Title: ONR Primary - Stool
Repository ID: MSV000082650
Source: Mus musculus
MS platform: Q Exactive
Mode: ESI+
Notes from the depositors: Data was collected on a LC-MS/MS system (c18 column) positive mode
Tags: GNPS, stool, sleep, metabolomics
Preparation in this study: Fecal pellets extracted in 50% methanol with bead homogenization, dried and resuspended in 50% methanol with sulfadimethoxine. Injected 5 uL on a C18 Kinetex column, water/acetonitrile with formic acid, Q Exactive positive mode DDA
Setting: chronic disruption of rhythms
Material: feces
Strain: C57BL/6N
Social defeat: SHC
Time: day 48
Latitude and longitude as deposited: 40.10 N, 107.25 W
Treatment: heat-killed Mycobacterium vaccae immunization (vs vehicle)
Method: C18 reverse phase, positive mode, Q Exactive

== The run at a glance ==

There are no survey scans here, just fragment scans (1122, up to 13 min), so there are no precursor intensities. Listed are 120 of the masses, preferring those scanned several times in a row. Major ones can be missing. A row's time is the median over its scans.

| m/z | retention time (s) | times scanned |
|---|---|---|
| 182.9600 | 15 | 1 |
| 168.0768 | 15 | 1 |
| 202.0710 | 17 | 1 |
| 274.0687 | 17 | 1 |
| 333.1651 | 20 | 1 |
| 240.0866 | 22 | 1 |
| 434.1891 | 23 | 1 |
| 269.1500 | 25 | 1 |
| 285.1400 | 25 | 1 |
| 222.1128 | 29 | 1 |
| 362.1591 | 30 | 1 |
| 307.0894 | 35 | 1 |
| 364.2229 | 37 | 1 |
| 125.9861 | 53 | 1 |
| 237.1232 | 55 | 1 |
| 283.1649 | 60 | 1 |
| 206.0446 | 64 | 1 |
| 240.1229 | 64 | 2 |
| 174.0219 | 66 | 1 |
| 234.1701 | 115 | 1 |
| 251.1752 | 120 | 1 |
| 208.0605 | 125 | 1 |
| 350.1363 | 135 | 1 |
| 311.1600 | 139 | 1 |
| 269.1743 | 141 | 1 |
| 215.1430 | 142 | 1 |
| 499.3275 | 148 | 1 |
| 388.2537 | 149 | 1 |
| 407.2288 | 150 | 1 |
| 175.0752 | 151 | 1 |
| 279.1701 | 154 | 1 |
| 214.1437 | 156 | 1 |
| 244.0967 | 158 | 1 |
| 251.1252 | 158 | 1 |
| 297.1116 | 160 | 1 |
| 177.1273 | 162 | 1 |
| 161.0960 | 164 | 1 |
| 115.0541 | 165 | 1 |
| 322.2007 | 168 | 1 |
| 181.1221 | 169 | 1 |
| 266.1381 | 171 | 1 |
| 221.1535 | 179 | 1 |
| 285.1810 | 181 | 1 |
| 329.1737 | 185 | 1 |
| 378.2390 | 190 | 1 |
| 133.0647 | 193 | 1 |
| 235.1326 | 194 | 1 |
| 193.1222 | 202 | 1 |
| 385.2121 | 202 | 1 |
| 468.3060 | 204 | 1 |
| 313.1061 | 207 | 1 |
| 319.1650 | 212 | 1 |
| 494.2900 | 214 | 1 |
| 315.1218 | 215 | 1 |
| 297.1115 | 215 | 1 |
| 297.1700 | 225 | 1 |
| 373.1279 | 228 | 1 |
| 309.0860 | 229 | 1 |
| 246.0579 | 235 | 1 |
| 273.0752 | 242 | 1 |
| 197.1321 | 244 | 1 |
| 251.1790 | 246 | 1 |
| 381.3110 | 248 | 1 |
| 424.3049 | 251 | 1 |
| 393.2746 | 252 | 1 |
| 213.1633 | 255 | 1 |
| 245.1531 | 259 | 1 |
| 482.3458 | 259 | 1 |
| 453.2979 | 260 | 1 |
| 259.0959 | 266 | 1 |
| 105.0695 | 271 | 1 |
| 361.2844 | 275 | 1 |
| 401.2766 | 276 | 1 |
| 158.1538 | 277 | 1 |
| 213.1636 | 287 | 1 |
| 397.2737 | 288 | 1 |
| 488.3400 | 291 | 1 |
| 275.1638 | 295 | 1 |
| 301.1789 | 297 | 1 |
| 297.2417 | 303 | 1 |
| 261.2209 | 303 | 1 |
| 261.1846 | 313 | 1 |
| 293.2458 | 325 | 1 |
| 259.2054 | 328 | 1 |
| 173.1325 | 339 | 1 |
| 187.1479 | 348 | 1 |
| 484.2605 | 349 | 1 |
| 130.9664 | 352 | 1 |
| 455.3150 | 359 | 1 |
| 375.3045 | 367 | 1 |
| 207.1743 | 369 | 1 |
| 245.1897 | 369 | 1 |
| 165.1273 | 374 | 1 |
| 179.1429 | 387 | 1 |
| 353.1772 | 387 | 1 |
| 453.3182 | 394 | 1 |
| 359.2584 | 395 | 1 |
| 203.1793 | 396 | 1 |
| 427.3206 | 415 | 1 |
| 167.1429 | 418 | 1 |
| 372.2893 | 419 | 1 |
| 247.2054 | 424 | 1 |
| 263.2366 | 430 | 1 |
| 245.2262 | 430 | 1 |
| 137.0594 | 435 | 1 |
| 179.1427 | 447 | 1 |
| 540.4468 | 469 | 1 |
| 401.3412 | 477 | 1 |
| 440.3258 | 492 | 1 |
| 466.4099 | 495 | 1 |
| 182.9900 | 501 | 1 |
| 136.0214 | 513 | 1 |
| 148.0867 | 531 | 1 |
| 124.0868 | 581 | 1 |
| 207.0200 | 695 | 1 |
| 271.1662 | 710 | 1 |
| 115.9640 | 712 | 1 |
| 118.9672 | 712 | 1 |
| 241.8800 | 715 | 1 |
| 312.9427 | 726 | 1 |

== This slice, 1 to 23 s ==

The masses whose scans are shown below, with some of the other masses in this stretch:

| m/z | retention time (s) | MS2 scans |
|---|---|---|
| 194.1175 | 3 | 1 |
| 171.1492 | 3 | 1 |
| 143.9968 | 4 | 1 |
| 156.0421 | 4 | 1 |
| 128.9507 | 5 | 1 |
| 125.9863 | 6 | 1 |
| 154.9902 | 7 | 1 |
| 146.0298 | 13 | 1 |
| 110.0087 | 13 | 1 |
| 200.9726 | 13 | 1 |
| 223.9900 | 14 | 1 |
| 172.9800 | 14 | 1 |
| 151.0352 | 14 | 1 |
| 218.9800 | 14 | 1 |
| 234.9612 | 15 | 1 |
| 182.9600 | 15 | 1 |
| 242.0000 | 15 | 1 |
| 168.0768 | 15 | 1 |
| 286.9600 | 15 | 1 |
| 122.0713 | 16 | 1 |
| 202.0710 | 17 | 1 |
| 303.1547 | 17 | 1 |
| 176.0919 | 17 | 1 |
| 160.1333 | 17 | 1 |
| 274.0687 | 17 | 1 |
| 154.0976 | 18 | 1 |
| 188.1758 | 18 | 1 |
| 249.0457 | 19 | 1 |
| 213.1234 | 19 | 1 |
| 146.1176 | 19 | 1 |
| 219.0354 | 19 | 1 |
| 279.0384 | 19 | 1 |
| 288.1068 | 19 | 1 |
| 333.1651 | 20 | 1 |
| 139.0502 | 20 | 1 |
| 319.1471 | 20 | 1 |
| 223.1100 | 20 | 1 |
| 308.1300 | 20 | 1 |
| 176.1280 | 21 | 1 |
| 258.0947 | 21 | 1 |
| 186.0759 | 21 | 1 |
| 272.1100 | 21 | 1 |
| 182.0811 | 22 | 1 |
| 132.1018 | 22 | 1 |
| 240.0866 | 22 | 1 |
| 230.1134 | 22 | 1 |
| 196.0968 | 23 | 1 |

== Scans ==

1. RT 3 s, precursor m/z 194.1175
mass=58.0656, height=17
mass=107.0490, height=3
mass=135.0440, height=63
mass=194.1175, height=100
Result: [M]+ of C11H16NO2; best candidate, uncertain: (4-carboxyphenyl)methyl-trimethylazanium, C[N+](C)(C)Cc1ccc(C(=O)O)cc1.
Fragment ions: 58.0656: C3H8N+ (C8H8O2 lost) | 107.0490: C7H7O+ (C4H9NO lost) | 135.0440: C8H7O2+ (C3H9N lost) | 194.1175: precursor
Chance of each structure for C11H16NO2 [M]+: (4-carboxyphenyl)methyl-trimethylazanium, C[N+](C)(C)Cc1ccc(C(=O)O)cc1: 58% | (3-carboxyphenyl)methyl-trimethylazanium, C[N+](C)(C)Cc1cccc(C(=O)O)c1: 6% | other: 36%

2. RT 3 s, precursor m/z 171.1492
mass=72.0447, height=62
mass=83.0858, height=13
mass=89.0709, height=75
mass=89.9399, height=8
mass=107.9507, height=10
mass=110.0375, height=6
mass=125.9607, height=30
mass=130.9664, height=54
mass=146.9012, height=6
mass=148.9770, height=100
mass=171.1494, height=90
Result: Ion formula probably C9H19N2O+.

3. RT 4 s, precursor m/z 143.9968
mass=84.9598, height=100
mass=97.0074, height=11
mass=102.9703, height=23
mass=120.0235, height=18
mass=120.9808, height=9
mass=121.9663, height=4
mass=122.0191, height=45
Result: Reads as inorganic or metal-containing ion. This scan alone may not settle the call.

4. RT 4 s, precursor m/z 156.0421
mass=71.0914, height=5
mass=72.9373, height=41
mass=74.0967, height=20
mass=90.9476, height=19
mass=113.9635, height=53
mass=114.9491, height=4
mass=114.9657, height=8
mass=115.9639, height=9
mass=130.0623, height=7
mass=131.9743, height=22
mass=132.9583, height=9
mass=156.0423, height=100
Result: Reads as inorganic or metal-containing ion. This scan alone may not settle the call.

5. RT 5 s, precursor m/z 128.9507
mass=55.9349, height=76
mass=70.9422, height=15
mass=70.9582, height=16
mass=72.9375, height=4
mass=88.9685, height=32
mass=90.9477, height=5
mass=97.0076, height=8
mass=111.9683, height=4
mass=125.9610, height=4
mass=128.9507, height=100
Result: Reads as inorganic or metal-containing ion.

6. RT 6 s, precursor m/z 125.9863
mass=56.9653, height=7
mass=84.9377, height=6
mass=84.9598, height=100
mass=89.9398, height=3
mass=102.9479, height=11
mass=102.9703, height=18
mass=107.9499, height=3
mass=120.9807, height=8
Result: Reads as inorganic or metal-containing ion.

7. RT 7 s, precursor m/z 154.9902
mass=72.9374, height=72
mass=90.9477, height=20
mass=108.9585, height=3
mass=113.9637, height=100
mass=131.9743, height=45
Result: Reads as inorganic or metal-containing ion.

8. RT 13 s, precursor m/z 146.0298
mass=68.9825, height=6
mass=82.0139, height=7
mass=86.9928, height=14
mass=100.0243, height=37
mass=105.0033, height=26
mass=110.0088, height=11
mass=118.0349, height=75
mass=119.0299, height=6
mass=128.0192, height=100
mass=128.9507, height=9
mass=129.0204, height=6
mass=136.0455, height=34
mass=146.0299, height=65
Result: Reads as magnesium adduct ion (MgC3H8NO4+).

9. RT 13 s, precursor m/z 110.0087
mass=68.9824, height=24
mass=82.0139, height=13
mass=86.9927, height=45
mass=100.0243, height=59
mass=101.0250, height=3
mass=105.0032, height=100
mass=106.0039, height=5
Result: Reads as magnesium adduct ion (MgC3H4NO2+).

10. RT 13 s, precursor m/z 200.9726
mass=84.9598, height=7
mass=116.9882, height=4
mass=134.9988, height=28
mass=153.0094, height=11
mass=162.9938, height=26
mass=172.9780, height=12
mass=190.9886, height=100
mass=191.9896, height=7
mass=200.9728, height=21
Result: Reads as calcium adduct ion (CaC8H3NO3+).

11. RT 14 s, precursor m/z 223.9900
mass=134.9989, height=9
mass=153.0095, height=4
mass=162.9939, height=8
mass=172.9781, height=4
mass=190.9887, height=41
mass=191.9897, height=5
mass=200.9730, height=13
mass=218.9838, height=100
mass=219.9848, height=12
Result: Reads as metal adduct ion.

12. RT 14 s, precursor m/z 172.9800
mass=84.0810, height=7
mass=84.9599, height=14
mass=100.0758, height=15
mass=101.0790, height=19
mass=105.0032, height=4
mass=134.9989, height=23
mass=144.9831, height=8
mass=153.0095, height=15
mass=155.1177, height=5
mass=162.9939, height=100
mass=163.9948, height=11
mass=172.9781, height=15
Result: Formula: undetermined. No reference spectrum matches.

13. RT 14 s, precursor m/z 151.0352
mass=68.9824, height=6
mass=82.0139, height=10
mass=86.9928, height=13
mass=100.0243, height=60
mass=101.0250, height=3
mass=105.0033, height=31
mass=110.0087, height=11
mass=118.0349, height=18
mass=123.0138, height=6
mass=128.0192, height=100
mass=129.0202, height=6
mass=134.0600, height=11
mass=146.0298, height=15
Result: Reads as magnesium adduct ion (MgC5H7N2O2+).

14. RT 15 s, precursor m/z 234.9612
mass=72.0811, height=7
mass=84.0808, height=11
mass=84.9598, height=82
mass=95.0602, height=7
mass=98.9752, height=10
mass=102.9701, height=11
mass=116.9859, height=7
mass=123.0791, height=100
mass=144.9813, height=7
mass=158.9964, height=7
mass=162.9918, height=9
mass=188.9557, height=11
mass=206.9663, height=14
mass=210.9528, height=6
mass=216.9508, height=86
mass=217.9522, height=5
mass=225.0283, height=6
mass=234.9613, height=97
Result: Reads as inorganic or metal-containing ion. This scan alone may not settle the call.

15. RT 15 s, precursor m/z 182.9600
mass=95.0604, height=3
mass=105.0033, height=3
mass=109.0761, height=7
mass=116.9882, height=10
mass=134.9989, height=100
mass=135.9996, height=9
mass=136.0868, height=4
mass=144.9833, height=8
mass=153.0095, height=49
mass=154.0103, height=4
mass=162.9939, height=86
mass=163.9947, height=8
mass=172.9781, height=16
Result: Reads as calcium adduct ion (CaC6H2NO2Na+).

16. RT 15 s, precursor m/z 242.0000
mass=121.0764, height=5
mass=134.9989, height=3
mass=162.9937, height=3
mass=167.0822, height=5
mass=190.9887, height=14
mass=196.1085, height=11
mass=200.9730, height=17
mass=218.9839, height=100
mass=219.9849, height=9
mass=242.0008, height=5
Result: Reads as inorganic or metal-containing ion. This scan alone may not settle the call.

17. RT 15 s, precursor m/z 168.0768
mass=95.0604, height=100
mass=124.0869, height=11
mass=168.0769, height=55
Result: Likely Spinacine, O=C(O)C1Cc2[nH]cnc2CN1 (C7H9N3O2, [M+H]+). Class: Carboxylic acids and derivatives.
Fragment ions: 95.0604: C5H7N2+ (C2H3NO2 lost) | 124.0869: C6H10N3+ (CO2 lost) | 168.0769: precursor
Chance of each structure for C7H9N3O2 [M+H]+: Spinacine, O=C(O)C1Cc2[nH]cnc2CN1: 86% | other: 14%

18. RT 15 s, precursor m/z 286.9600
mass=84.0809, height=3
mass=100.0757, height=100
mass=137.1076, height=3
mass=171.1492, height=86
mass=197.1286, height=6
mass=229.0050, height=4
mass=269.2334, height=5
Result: Formula: undetermined. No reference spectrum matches.

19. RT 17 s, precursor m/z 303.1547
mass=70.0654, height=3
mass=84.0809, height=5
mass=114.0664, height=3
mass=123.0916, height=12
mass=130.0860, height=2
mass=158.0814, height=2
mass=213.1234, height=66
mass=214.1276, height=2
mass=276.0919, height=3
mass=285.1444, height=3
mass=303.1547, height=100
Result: Ion formula probably C13H23N2O6+. This scan alone may not settle the call.
Fragment ions: 70.0654: C4H8N+ | 84.0809: C5H10N+ | 123.0916: C7H11N2+ (C6H12O6 lost) | 213.1234: C10H17N2O3+ (C3H6O3 lost) | 285.1444: C13H21N2O5+ (H2O lost) | 303.1547: precursor

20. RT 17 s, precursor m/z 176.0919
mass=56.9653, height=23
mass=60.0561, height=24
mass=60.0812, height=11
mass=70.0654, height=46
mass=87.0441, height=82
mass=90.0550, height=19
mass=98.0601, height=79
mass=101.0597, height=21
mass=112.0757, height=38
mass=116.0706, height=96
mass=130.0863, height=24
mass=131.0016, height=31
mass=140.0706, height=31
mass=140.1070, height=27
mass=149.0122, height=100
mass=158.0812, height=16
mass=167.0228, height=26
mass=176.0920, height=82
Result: Likely formula C7H13NO4 ([M+H]+, ion C7H14NO4+). Class: Carboxylic acids and derivatives.
Fragment ions: 60.0812: C3H10N+ (C4H4O4 lost) | 70.0654: C4H8N+ (C3H6O4 lost) | 87.0441: C4H7O2+ (C3H7NO2 lost) | 90.0550: C3H8NO2+ (C4H6O2 lost) | 98.0601: C5H8NO+ (C2H6O3 lost) | 101.0597: C5H9O2+ (C2H5NO2 lost) | 112.0757: C6H10NO+ (CH2O2 + H2O lost) | 116.0706: C5H10NO2+ (C2H4O2 lost) | 130.0863: C6H12NO2+ (CH2O2 lost) | 140.0706: C7H10NO2+ (2 H2O lost) | 158.0812: C7H12NO3+ (H2O lost) | 176.0920: precursor
Chance of each structure for C7H13NO4 [M+H]+: Spermidic acid, O=C(O)CCCNCCC(=O)O: 41% | CC(CC(=O)O)NC(C)C(=O)O: 3% | other: 56%

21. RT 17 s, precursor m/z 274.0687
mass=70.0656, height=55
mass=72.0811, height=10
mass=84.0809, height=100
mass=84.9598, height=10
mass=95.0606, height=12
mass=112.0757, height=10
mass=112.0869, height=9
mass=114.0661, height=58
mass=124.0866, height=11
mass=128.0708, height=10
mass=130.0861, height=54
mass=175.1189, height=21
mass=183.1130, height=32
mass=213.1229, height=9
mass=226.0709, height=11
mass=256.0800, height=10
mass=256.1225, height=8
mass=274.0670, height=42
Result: Small ions: 130.0861 C6H12NO2+, 128.0708 C6H10NO2+, 124.0866 C6H10N3+, 114.0661 C4H8N3O+, 112.0869 C5H10N3+, 112.0757 C6H10NO+, 95.0606 C5H7N2+, 84.0809 C5H10N+, 72.0811 C4H10N+, 70.0656 C4H8N+. Formula: undetermined. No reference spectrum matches.

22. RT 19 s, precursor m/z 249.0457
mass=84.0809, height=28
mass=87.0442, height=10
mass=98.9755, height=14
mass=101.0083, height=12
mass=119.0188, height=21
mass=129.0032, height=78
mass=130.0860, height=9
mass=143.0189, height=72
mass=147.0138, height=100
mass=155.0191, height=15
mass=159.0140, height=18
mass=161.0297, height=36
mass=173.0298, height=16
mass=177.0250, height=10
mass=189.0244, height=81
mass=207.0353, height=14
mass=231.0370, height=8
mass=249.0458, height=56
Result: Neutral losses: C2H2O to 207.0353, C2H4O2 to 189.0244. Formula: undetermined. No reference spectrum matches.

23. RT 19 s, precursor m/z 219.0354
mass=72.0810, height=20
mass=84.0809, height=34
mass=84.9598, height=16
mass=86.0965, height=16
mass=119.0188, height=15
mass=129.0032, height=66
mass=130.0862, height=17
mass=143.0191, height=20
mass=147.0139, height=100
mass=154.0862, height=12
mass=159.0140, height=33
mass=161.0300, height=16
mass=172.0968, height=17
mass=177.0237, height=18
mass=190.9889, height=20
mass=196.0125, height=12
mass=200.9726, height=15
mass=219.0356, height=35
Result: Neutral losses: C2H4O2 to 159.0140. Formula: undetermined. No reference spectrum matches.

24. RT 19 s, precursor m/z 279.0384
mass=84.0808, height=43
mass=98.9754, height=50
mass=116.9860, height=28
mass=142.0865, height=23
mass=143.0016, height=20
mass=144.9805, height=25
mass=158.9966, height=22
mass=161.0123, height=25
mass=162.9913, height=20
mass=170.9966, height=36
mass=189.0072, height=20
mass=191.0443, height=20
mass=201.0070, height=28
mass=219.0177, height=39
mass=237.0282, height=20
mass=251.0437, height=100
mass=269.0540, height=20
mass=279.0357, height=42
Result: Reads as calcium adduct ion (CaC8H15O8+).

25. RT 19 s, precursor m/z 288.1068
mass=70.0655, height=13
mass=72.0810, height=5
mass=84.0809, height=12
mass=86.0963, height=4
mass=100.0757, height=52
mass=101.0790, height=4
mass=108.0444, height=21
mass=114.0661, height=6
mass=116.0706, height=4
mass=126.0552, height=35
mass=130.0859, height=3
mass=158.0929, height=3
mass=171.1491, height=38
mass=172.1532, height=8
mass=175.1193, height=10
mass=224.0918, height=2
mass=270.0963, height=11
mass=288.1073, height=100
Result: Neutral losses: H2O to 270.0963, C6H10O5 to 126.0552, C6H12O6 to 108.0444. Small ions: 130.0859 C6H12NO2+, 126.0552 C6H8NO2+, 116.0706 C5H10NO2+, 114.0661 C4H8N3O+, 108.0444 C6H6NO+, 100.0757 C5H10NO+, 86.0963 C5H12N+, 84.0809 C5H10N+, 72.0810 C4H10N+, 70.0655 C4H8N+. Formula: undetermined. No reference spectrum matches.

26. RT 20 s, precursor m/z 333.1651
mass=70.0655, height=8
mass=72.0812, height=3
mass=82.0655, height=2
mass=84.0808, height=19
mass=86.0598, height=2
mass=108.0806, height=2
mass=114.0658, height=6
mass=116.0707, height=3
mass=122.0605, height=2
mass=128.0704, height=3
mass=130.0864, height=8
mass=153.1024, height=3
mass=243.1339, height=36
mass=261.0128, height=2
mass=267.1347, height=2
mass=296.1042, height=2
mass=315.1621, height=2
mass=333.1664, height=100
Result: Likely formula C14H24N2O7 ([M+H]+, ion C14H25N2O7+). Class: Carboxylic acids and derivatives. This scan alone may not settle the call.
Fragment ions: 70.0655: C4H8N+ | 72.0812: C4H10N+ | 82.0655: C5H8N+ | 84.0808: C5H10N+ | 86.0598: C4H8NO+ | 108.0806: C7H10N+ | 116.0707: C5H10NO2+ | 122.0605: C7H8NO+ | 128.0704: C6H10NO2+ | 130.0864: C6H12NO2+ | 153.1024: C8H13N2O+ (C6H12O6 lost) | 243.1339: C11H19N2O4+ (C3H6O3 lost) | 267.1347: C13H19N2O4+ | 333.1664: precursor

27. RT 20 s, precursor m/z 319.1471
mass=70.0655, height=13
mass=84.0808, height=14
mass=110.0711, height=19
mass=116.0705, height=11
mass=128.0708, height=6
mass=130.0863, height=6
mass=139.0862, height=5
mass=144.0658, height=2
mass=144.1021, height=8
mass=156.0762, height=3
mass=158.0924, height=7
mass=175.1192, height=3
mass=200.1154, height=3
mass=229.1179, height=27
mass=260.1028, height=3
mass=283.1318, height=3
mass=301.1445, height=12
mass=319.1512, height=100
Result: Small ions: 158.0924 C6H12N3O2+, 156.0762 C6H10N3O2+, 144.1021 C7H14NO2+, 130.0863 C6H12NO2+, 128.0708 C6H10NO2+, 116.0705 C5H10NO2+, 110.0711 C5H8N3+, 84.0808 C5H10N+, 70.0655 C4H8N+. Formula: undetermined. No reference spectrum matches.

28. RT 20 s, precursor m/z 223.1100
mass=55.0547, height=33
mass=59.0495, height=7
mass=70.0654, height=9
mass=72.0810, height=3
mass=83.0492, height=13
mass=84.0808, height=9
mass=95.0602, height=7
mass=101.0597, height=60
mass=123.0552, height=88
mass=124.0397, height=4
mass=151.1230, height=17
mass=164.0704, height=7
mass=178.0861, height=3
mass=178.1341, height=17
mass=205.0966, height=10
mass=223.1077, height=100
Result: Candidate ion formulas, none certain: C8H19N2O3S+ 0.55. Top candidate: [M+H]+ of C8H18N2O3S. Under C8H19N2O3S+: assigned product ions: 123.0552 C6H7N2O+, 101.0597 C5H9O2+, 95.0602 C5H7N2+, 84.0808 C5H10N+, 83.0492 C5H7O+, 70.0654 C4H8N+, 59.0495 C3H7O+, 55.0547 C4H7+. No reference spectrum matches.

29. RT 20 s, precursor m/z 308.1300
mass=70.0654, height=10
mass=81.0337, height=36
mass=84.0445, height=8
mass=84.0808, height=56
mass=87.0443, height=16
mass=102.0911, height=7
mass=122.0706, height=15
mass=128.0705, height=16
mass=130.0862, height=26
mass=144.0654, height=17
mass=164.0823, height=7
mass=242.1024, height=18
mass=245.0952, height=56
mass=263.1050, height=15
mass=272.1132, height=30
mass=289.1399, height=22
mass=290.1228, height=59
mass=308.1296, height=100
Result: Small ions: 144.0654 C6H10NO3+, 130.0862 C6H12NO2+, 128.0705 C6H10NO2+, 102.0911 C5H12NO+, 87.0443 C4H7O2+, 84.0808 C5H10N+, 84.0445 C4H6NO+, 81.0337 C5H5O+, 70.0654 C4H8N+. Formula: undetermined. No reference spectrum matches.

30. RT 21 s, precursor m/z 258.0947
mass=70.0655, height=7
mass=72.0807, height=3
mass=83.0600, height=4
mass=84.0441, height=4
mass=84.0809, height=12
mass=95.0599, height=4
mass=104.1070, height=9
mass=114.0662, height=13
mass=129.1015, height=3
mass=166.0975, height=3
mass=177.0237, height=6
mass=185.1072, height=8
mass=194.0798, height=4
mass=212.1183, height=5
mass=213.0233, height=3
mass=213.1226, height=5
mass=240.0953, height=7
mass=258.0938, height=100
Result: Composition C9H17NNaO6+; not identified further. This ion alone may not settle the call.

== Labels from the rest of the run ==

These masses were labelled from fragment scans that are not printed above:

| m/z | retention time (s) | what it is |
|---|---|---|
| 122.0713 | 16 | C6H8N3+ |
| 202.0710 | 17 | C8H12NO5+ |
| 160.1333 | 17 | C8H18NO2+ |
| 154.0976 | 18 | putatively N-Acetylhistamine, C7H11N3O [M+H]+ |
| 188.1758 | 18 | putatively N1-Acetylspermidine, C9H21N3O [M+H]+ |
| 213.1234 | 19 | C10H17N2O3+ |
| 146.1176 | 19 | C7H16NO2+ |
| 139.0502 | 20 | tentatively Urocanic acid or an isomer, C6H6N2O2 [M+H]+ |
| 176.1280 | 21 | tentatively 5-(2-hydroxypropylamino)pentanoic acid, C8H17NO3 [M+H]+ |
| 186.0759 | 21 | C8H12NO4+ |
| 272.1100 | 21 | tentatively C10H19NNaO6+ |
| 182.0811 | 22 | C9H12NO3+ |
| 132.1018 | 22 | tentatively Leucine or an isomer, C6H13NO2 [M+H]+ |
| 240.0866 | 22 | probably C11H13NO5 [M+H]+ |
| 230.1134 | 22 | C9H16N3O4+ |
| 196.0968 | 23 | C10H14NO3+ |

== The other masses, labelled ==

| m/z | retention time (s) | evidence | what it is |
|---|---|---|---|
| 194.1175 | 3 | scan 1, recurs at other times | tentatively (4-carboxyphenyl)methyl-trimethylazanium, C11H16NO2 [M]+, usually a lab contaminant (perhaps background, or a peak's tail) |
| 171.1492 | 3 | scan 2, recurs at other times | tentatively C9H19N2O+ (perhaps background, or a peak's tail) |
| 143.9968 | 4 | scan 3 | probably an inorganic or metal-containing ion |
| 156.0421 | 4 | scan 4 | probably an inorganic or metal-containing ion |
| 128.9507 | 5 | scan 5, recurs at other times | probably an inorganic or metal-containing ion (perhaps background, or a peak's tail) |
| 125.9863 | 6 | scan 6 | probably an inorganic or metal-containing ion |
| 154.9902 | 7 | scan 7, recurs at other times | probably an inorganic or metal-containing ion (perhaps background, or a peak's tail) |
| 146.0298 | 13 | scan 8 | probably a magnesium adduct ion |
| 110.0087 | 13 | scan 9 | probably a magnesium adduct ion |
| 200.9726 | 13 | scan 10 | probably a calcium adduct ion |
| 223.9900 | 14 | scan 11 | probably a metal adduct ion |
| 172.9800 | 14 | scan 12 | not assigned |
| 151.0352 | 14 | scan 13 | probably a magnesium adduct ion |
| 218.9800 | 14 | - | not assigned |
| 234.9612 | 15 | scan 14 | probably an inorganic or metal-containing ion |
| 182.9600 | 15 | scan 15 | probably a calcium adduct ion |
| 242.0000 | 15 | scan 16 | probably an inorganic or metal-containing ion |
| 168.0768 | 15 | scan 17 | likely Spinacine, C7H9N3O2 [M+H]+ |
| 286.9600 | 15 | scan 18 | not assigned |
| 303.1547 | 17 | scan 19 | tentatively C13H23N2O6+ |
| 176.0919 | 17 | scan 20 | probably C7H13NO4 [M+H]+ |
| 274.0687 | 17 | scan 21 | not assigned |
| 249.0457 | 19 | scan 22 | not assigned |
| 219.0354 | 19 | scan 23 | not assigned |
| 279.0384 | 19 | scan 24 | probably a calcium adduct ion |
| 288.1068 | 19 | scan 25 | not assigned |
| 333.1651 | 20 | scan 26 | probably C14H24N2O7 [M+H]+ |
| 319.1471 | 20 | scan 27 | not assigned |
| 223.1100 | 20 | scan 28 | not assigned |
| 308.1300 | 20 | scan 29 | not assigned |
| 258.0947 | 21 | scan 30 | probably C9H17NNaO6+ |